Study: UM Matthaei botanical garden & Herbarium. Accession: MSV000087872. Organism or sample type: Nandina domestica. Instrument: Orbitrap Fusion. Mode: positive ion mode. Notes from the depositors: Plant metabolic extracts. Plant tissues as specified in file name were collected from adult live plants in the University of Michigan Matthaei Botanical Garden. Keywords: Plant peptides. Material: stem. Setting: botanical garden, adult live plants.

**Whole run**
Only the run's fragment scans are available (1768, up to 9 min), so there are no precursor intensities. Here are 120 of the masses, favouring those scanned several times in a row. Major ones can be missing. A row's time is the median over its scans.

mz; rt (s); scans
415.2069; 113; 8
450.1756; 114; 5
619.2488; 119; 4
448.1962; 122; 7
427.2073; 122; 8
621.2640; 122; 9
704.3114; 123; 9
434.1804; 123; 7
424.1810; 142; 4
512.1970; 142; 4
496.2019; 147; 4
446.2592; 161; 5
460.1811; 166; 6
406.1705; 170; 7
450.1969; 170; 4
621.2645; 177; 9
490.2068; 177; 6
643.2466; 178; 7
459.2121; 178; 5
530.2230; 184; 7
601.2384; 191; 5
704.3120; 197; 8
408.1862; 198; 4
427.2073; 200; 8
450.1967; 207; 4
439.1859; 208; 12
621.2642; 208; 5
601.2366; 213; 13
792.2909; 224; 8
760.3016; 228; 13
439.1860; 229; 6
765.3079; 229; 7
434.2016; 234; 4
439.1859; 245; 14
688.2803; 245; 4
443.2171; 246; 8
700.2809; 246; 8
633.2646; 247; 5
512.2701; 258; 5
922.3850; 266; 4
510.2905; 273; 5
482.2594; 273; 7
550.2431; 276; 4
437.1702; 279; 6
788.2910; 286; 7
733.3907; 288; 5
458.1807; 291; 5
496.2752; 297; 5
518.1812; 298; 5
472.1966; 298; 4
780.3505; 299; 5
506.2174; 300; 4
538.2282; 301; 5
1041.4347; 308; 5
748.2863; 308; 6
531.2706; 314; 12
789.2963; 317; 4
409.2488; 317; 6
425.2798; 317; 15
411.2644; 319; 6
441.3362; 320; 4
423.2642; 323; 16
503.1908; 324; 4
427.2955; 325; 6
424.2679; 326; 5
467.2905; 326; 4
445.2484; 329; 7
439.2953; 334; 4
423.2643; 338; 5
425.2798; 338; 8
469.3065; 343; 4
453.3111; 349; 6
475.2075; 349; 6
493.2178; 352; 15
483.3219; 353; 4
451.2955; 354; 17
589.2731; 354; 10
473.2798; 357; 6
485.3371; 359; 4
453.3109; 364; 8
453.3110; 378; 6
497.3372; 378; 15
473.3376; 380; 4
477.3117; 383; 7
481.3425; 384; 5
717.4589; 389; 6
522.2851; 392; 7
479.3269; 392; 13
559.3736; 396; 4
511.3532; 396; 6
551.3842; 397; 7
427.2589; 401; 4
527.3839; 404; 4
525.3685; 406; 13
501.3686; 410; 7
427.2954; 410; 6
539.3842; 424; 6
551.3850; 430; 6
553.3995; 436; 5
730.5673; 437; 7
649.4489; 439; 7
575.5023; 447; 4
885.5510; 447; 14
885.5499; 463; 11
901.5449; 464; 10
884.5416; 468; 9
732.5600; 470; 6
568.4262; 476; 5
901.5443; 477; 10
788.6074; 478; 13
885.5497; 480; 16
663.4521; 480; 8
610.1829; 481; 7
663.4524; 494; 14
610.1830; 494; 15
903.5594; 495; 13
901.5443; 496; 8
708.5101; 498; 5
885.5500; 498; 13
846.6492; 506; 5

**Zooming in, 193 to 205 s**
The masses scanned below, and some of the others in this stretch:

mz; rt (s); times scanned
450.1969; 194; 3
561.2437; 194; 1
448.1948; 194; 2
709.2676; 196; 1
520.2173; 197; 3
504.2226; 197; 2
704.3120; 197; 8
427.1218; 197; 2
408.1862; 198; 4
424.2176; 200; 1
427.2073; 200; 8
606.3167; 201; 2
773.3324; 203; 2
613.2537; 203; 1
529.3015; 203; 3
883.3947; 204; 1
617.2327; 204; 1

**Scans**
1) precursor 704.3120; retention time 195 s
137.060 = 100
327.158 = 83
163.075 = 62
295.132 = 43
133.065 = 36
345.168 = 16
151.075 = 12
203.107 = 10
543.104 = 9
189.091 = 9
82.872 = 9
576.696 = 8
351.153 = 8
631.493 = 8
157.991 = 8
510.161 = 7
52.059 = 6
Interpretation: Likely formula C32H46O16 ([M+NH4]+, ion C32H50NO16+). Estimated probability 0.98. Likely class: Lignan glycosides.
Peak assignments:
133.065 C9H9O+
137.060 C8H9O2+
151.075 C9H11O2+
163.075 C10H11O2+
189.091 C12H13O2+
203.107 C13H15O2+
295.132 C19H19O3+
327.158 C20H23O4+

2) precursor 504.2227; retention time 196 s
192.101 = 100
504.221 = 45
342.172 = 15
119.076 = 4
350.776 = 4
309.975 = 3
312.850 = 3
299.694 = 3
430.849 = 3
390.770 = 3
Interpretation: Best ion formula, uncertain: C26H34NO9+. Estimated probability 0.64.
Peak assignments:
192.101 C11H14NO2+
504.221 C26H34NO9+ (precursor)
Chance of each structure for C26H33NO9 [M+H]+:
COc1cc2c(cc1OC)C1Cc3ccc(OC)c(OC4OC(CO)C(O)C(O)C4O)c3CN1CC2 (0.34)
something else (0.66)

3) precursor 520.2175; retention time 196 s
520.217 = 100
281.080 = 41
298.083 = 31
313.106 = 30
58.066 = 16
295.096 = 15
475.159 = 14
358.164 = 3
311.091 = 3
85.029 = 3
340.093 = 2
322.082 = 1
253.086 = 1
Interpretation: Composition C26H34NO10+; not identified further. Estimated probability 0.96.
Peak assignments:
58.066 C3H8N+
85.029 C4H5O2+
281.080 C17H13O4+
295.096 C18H15O4+
298.083 C17H14O5+•
311.091 C18H15O5+
313.106 C18H17O5+
358.164 C20H24NO5+
475.159 C24H27O10+
520.217 C26H34NO10+ (precursor)

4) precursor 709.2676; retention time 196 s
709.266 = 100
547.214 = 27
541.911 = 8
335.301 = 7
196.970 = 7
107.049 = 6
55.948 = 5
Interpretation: Appears at about the same time as scan 1, and the two masses fit one molecule, C32H46O16, as [M+NH4]+ there and [M+Na]+ here. Likely Secoisolariciresinol diglucoside, COc1cc(CC(COC2OC(CO)C(O)C(O)C2O)C(COC2OC(CO)C(O)C(O)C2O)Cc2ccc(O)c(OC)c2)ccc1O or a close isomer (C32H46O16, [M+Na]+). Estimated probability 0.79.
Peak assignments:
107.049 C7H7O+
547.214 C26H36NaO11+
709.266 C32H46NaO16+ (precursor)

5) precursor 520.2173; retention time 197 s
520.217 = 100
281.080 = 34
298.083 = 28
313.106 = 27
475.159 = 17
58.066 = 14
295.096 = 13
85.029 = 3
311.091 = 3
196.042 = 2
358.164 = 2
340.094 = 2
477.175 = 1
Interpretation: Composition C26H34NO10+; not identified further. Estimated probability 0.96.
Peak assignments:
58.066 C3H8N+
85.029 C4H5O2+
281.080 C17H13O4+
295.096 C18H15O4+
298.083 C17H14O5+•
311.091 C18H15O5+
313.106 C18H17O5+
358.164 C20H24NO5+
475.159 C24H27O10+
477.175 C24H29O10+
520.217 C26H34NO10+ (precursor)

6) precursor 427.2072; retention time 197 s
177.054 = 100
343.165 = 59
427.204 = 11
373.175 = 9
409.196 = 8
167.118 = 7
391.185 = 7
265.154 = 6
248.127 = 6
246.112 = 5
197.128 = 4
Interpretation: Likely formula C20H30N2O8 ([M+H]+, ion C20H31N2O8+). Estimated probability 0.98.
Peak assignments:
167.118 C9H15N2O+
246.112 C14H16NO3+
248.127 C14H18NO3+
265.154 C14H21N2O3+
343.165 C19H23N2O4+
373.175 C20H25N2O5+
391.185 C20H27N2O6+
409.196 C20H29N2O7+
427.204 C20H31N2O8+ (precursor)
Chance of each structure for C20H30N2O8 [M+H]+:
COc1cc(C=CC(=O)NCCCCNCC(=O)C(O)C(O)C(O)CO)ccc1O (in silico) (0.22)
something else (0.78)

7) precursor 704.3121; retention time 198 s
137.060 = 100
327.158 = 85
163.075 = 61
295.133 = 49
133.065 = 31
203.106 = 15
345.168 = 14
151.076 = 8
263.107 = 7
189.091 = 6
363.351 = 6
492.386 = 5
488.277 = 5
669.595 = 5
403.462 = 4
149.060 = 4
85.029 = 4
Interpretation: Comes out with scan 4, and together they fit one molecule, C32H46O16, as [M+Na]+ there and [M+NH4]+ here. So this ion is probably C32H50NO16+.
Peak assignments:
85.029 C4H5O2+
133.065 C9H9O+
137.060 C8H9O2+
149.060 C9H9O2+
151.076 C9H11O2+
163.075 C10H11O2+
189.091 C12H13O2+
203.106 C13H15O2+
263.107 C18H15O2+
295.133 C19H19O3+
327.158 C20H23O4+
345.168 C20H25O5+

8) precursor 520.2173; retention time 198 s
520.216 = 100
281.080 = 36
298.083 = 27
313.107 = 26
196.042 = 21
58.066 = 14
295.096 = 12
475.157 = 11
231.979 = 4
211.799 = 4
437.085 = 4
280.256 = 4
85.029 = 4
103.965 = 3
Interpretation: Composition C26H34NO10+; not identified further. Estimated probability 0.96.
Peak assignments:
58.066 C3H8N+
85.029 C4H5O2+
281.080 C17H13O4+
295.096 C18H15O4+
298.083 C17H14O5+•
313.107 C18H17O5+
520.216 C26H34NO10+ (precursor)

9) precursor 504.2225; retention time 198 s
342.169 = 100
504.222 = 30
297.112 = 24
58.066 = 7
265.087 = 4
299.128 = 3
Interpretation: Composition C26H34NO9+; not identified further. Estimated probability 0.98.
Peak assignments:
58.066 C3H8N+
265.087 C17H13O3+
297.112 C18H17O4+
342.169 C20H24NO4+
504.222 C26H34NO9+ (precursor)

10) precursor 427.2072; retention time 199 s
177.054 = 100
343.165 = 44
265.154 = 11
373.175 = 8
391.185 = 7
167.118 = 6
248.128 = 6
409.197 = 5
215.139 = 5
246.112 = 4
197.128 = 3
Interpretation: Likely formula C20H30N2O8 ([M+H]+, ion C20H31N2O8+). Estimated probability 0.98.
Peak assignments:
167.118 C9H15N2O+
215.139 C10H19N2O3+
246.112 C14H16NO3+
248.128 C14H18NO3+
265.154 C14H21N2O3+
343.165 C19H23N2O4+
373.175 C20H25N2O5+
391.185 C20H27N2O6+
409.197 C20H29N2O7+
Chance of each structure for C20H30N2O8 [M+H]+:
COc1cc(C=CC(=O)NCCCCNCC(=O)C(O)C(O)C(O)CO)ccc1O (in silico) (0.22)
something else (0.78)

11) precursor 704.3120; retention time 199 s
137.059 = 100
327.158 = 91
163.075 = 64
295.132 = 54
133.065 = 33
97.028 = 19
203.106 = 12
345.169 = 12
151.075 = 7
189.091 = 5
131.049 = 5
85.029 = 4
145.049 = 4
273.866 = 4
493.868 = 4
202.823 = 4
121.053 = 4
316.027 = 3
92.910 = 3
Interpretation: Elutes with scan 4, and together they fit one molecule, C32H46O16, as [M+Na]+ there and [M+NH4]+ here. So this ion is probably C32H50NO16+.
Peak assignments:
85.029 C4H5O2+
97.028 C5H5O2+
131.049 C9H7O+
133.065 C9H9O+
137.059 C8H9O2+
145.049 C6H9O4+
151.075 C9H11O2+
163.075 C10H11O2+
189.091 C12H13O2+
203.106 C13H15O2+
295.132 C19H19O3+
327.158 C20H23O4+
345.169 C20H25O5+

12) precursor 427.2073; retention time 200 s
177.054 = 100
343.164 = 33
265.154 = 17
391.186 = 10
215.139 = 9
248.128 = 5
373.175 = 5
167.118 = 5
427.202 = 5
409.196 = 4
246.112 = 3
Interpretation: Likely formula C20H30N2O8 ([M+H]+, ion C20H31N2O8+). Estimated probability 0.98.
Peak assignments:
167.118 C9H15N2O+
215.139 C10H19N2O3+
248.128 C14H18NO3+
265.154 C14H21N2O3+
343.164 C19H23N2O4+
373.175 C20H25N2O5+
391.186 C20H27N2O6+
409.196 C20H29N2O7+
427.202 C20H31N2O8+ (precursor)
Chance of each structure for C20H30N2O8 [M+H]+:
COc1cc(C=CC(=O)NCCCCNCC(=O)C(O)C(O)C(O)CO)ccc1O (in silico) (0.22)
something else (0.78)

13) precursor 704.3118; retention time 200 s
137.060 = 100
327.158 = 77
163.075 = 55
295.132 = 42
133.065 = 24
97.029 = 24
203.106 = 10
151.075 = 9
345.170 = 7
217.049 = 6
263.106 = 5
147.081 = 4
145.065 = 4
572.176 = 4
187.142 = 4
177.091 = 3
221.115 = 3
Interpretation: Appears at about the same time as scan 4, and together they fit one molecule, C32H46O16, as [M+Na]+ there and [M+NH4]+ here. The ion is then C32H50NO16+.
Peak assignments:
97.029 C5H5O2+
133.065 C9H9O+
137.060 C8H9O2+
147.081 C10H11O+
151.075 C9H11O2+
163.075 C10H11O2+
203.106 C13H15O2+
217.049 C12H9O4+
263.106 C18H15O2+
295.132 C19H19O3+
327.158 C20H23O4+
345.170 C20H25O5+

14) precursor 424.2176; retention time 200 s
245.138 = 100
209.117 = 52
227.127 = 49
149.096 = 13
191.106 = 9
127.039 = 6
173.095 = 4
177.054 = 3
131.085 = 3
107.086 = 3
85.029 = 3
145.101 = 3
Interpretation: Composition C18H34NO10+; not identified further. Estimated probability 0.99.
Peak assignments:
127.039 C6H7O3+
149.096 C10H13O+
191.106 C12H15O2+
209.117 C12H17O3+
227.127 C12H19O4+
245.138 C12H21O5+

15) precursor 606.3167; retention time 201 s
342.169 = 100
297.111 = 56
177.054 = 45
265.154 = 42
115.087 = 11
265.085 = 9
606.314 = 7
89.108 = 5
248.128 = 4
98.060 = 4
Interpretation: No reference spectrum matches. Tentative formulas, best first: C34H44N3O7+ 0.39. By mass alone: 115.087 C5H11N2O+.

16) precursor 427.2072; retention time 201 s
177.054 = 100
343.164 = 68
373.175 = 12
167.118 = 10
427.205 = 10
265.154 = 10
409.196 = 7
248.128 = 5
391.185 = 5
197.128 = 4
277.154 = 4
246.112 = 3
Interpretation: Likely formula C20H30N2O8 ([M+H]+, ion C20H31N2O8+). Estimated probability 0.98.
Peak assignments:
167.118 C9H15N2O+
197.128 C10H17N2O2+
248.128 C14H18NO3+
265.154 C14H21N2O3+
343.164 C19H23N2O4+
373.175 C20H25N2O5+
391.185 C20H27N2O6+
409.196 C20H29N2O7+
427.205 C20H31N2O8+ (precursor)
Chance of each structure for C20H30N2O8 [M+H]+:
COc1cc(C=CC(=O)NCCCCNCC(=O)C(O)C(O)C(O)CO)ccc1O (in silico) (0.22)
something else (0.78)

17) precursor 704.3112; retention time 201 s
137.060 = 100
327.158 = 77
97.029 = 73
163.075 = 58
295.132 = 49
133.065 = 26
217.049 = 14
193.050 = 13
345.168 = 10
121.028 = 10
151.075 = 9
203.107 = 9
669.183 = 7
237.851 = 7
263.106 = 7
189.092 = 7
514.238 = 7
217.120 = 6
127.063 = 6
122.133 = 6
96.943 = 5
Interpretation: Elutes with scan 4, and together they fit one molecule, C32H46O16, as [M+Na]+ there and [M+NH4]+ here. That would make the ion C32H50NO16+.
Peak assignments:
97.029 C5H5O2+
121.028 C7H5O2+
133.065 C9H9O+
137.060 C8H9O2+
151.075 C9H11O2+
163.075 C10H11O2+
193.050 C10H9O4+
203.107 C13H15O2+
217.049 C12H9O4+
263.106 C18H15O2+
295.132 C19H19O3+
327.158 C20H23O4+

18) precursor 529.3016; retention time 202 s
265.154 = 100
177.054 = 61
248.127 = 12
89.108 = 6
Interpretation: Composition C28H41N4O6+; not identified further. Estimated probability 0.99. Likely class: Cinnamic acids and derivatives.
Peak assignments:
89.108 C4H13N2+
248.127 C14H18NO3+
265.154 C14H21N2O3+

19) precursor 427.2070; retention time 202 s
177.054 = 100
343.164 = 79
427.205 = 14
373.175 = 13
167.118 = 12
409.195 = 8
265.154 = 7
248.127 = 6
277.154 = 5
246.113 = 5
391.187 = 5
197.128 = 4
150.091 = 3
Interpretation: Likely formula C20H30N2O8 ([M+H]+, ion C20H31N2O8+). Estimated probability 0.98.
Peak assignments:
167.118 C9H15N2O+
246.113 C14H16NO3+
248.127 C14H18NO3+
265.154 C14H21N2O3+
277.154 C15H21N2O3+
343.164 C19H23N2O4+
373.175 C20H25N2O5+
391.187 C20H27N2O6+
409.195 C20H29N2O7+
427.205 C20H31N2O8+ (precursor)
Chance of each structure for C20H30N2O8 [M+H]+:
COc1cc(C=CC(=O)NCCCCNCC(=O)C(O)C(O)C(O)CO)ccc1O (in silico) (0.22)
something else (0.78)

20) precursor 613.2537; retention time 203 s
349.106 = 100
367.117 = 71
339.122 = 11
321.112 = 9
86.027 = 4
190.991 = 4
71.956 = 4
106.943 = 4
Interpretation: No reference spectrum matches. Tentative formulas, best first: C35H37N2O8+ 0.19.

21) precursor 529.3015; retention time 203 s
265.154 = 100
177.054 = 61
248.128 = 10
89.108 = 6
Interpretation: Composition C28H41N4O6+; not identified further. Estimated probability 0.99. Likely class: Cinnamic acids and derivatives.
Peak assignments:
89.108 C4H13N2+
248.128 C14H18NO3+
265.154 C14H21N2O3+

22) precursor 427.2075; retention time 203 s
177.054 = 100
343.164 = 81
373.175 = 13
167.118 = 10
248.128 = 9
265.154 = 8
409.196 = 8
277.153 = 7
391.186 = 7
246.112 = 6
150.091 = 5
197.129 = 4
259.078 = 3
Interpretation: Likely formula C20H30N2O8 ([M+H]+, ion C20H31N2O8+). Estimated probability 0.98.
Peak assignments:
150.091 C9H12NO+
167.118 C9H15N2O+
197.129 C10H17N2O2+
246.112 C14H16NO3+
248.128 C14H18NO3+
265.154 C14H21N2O3+
343.164 C19H23N2O4+
373.175 C20H25N2O5+
391.186 C20H27N2O6+
409.196 C20H29N2O7+
Chance of each structure for C20H30N2O8 [M+H]+:
COc1cc(C=CC(=O)NCCCCNCC(=O)C(O)C(O)C(O)CO)ccc1O (in silico) (0.22)
something else (0.78)

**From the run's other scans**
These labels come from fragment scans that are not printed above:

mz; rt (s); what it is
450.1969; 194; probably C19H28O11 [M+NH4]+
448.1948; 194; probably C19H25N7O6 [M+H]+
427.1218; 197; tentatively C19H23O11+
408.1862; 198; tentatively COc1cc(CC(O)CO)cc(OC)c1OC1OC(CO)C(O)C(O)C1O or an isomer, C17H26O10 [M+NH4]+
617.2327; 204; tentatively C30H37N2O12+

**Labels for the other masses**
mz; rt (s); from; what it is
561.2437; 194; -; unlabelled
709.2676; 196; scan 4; likely Secoisolariciresinol diglucoside or an isomer, C32H46O16 [M+Na]+
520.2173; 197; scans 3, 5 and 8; C26H34NO10+
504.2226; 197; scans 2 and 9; tentatively C26H34NO9+
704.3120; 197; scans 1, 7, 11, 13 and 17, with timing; probably [M+NH4]+ of the molecule that gives 709.2676 (likely Secoisolariciresinol diglucoside or an isomer)
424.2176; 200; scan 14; C18H34NO10+
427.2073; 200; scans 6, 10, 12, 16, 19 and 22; probably C20H30N2O8 [M+H]+
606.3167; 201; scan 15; unlabelled
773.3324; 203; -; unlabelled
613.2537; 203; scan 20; unlabelled
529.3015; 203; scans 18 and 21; C28H41N4O6+
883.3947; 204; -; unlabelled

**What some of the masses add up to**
- At 196 s, 2 masses probably come from one molecule, likely Secoisolariciresinol diglucoside or an isomer (C32H46O16): 709.2676 [M+Na]+ and 704.3120 [M+NH4]+.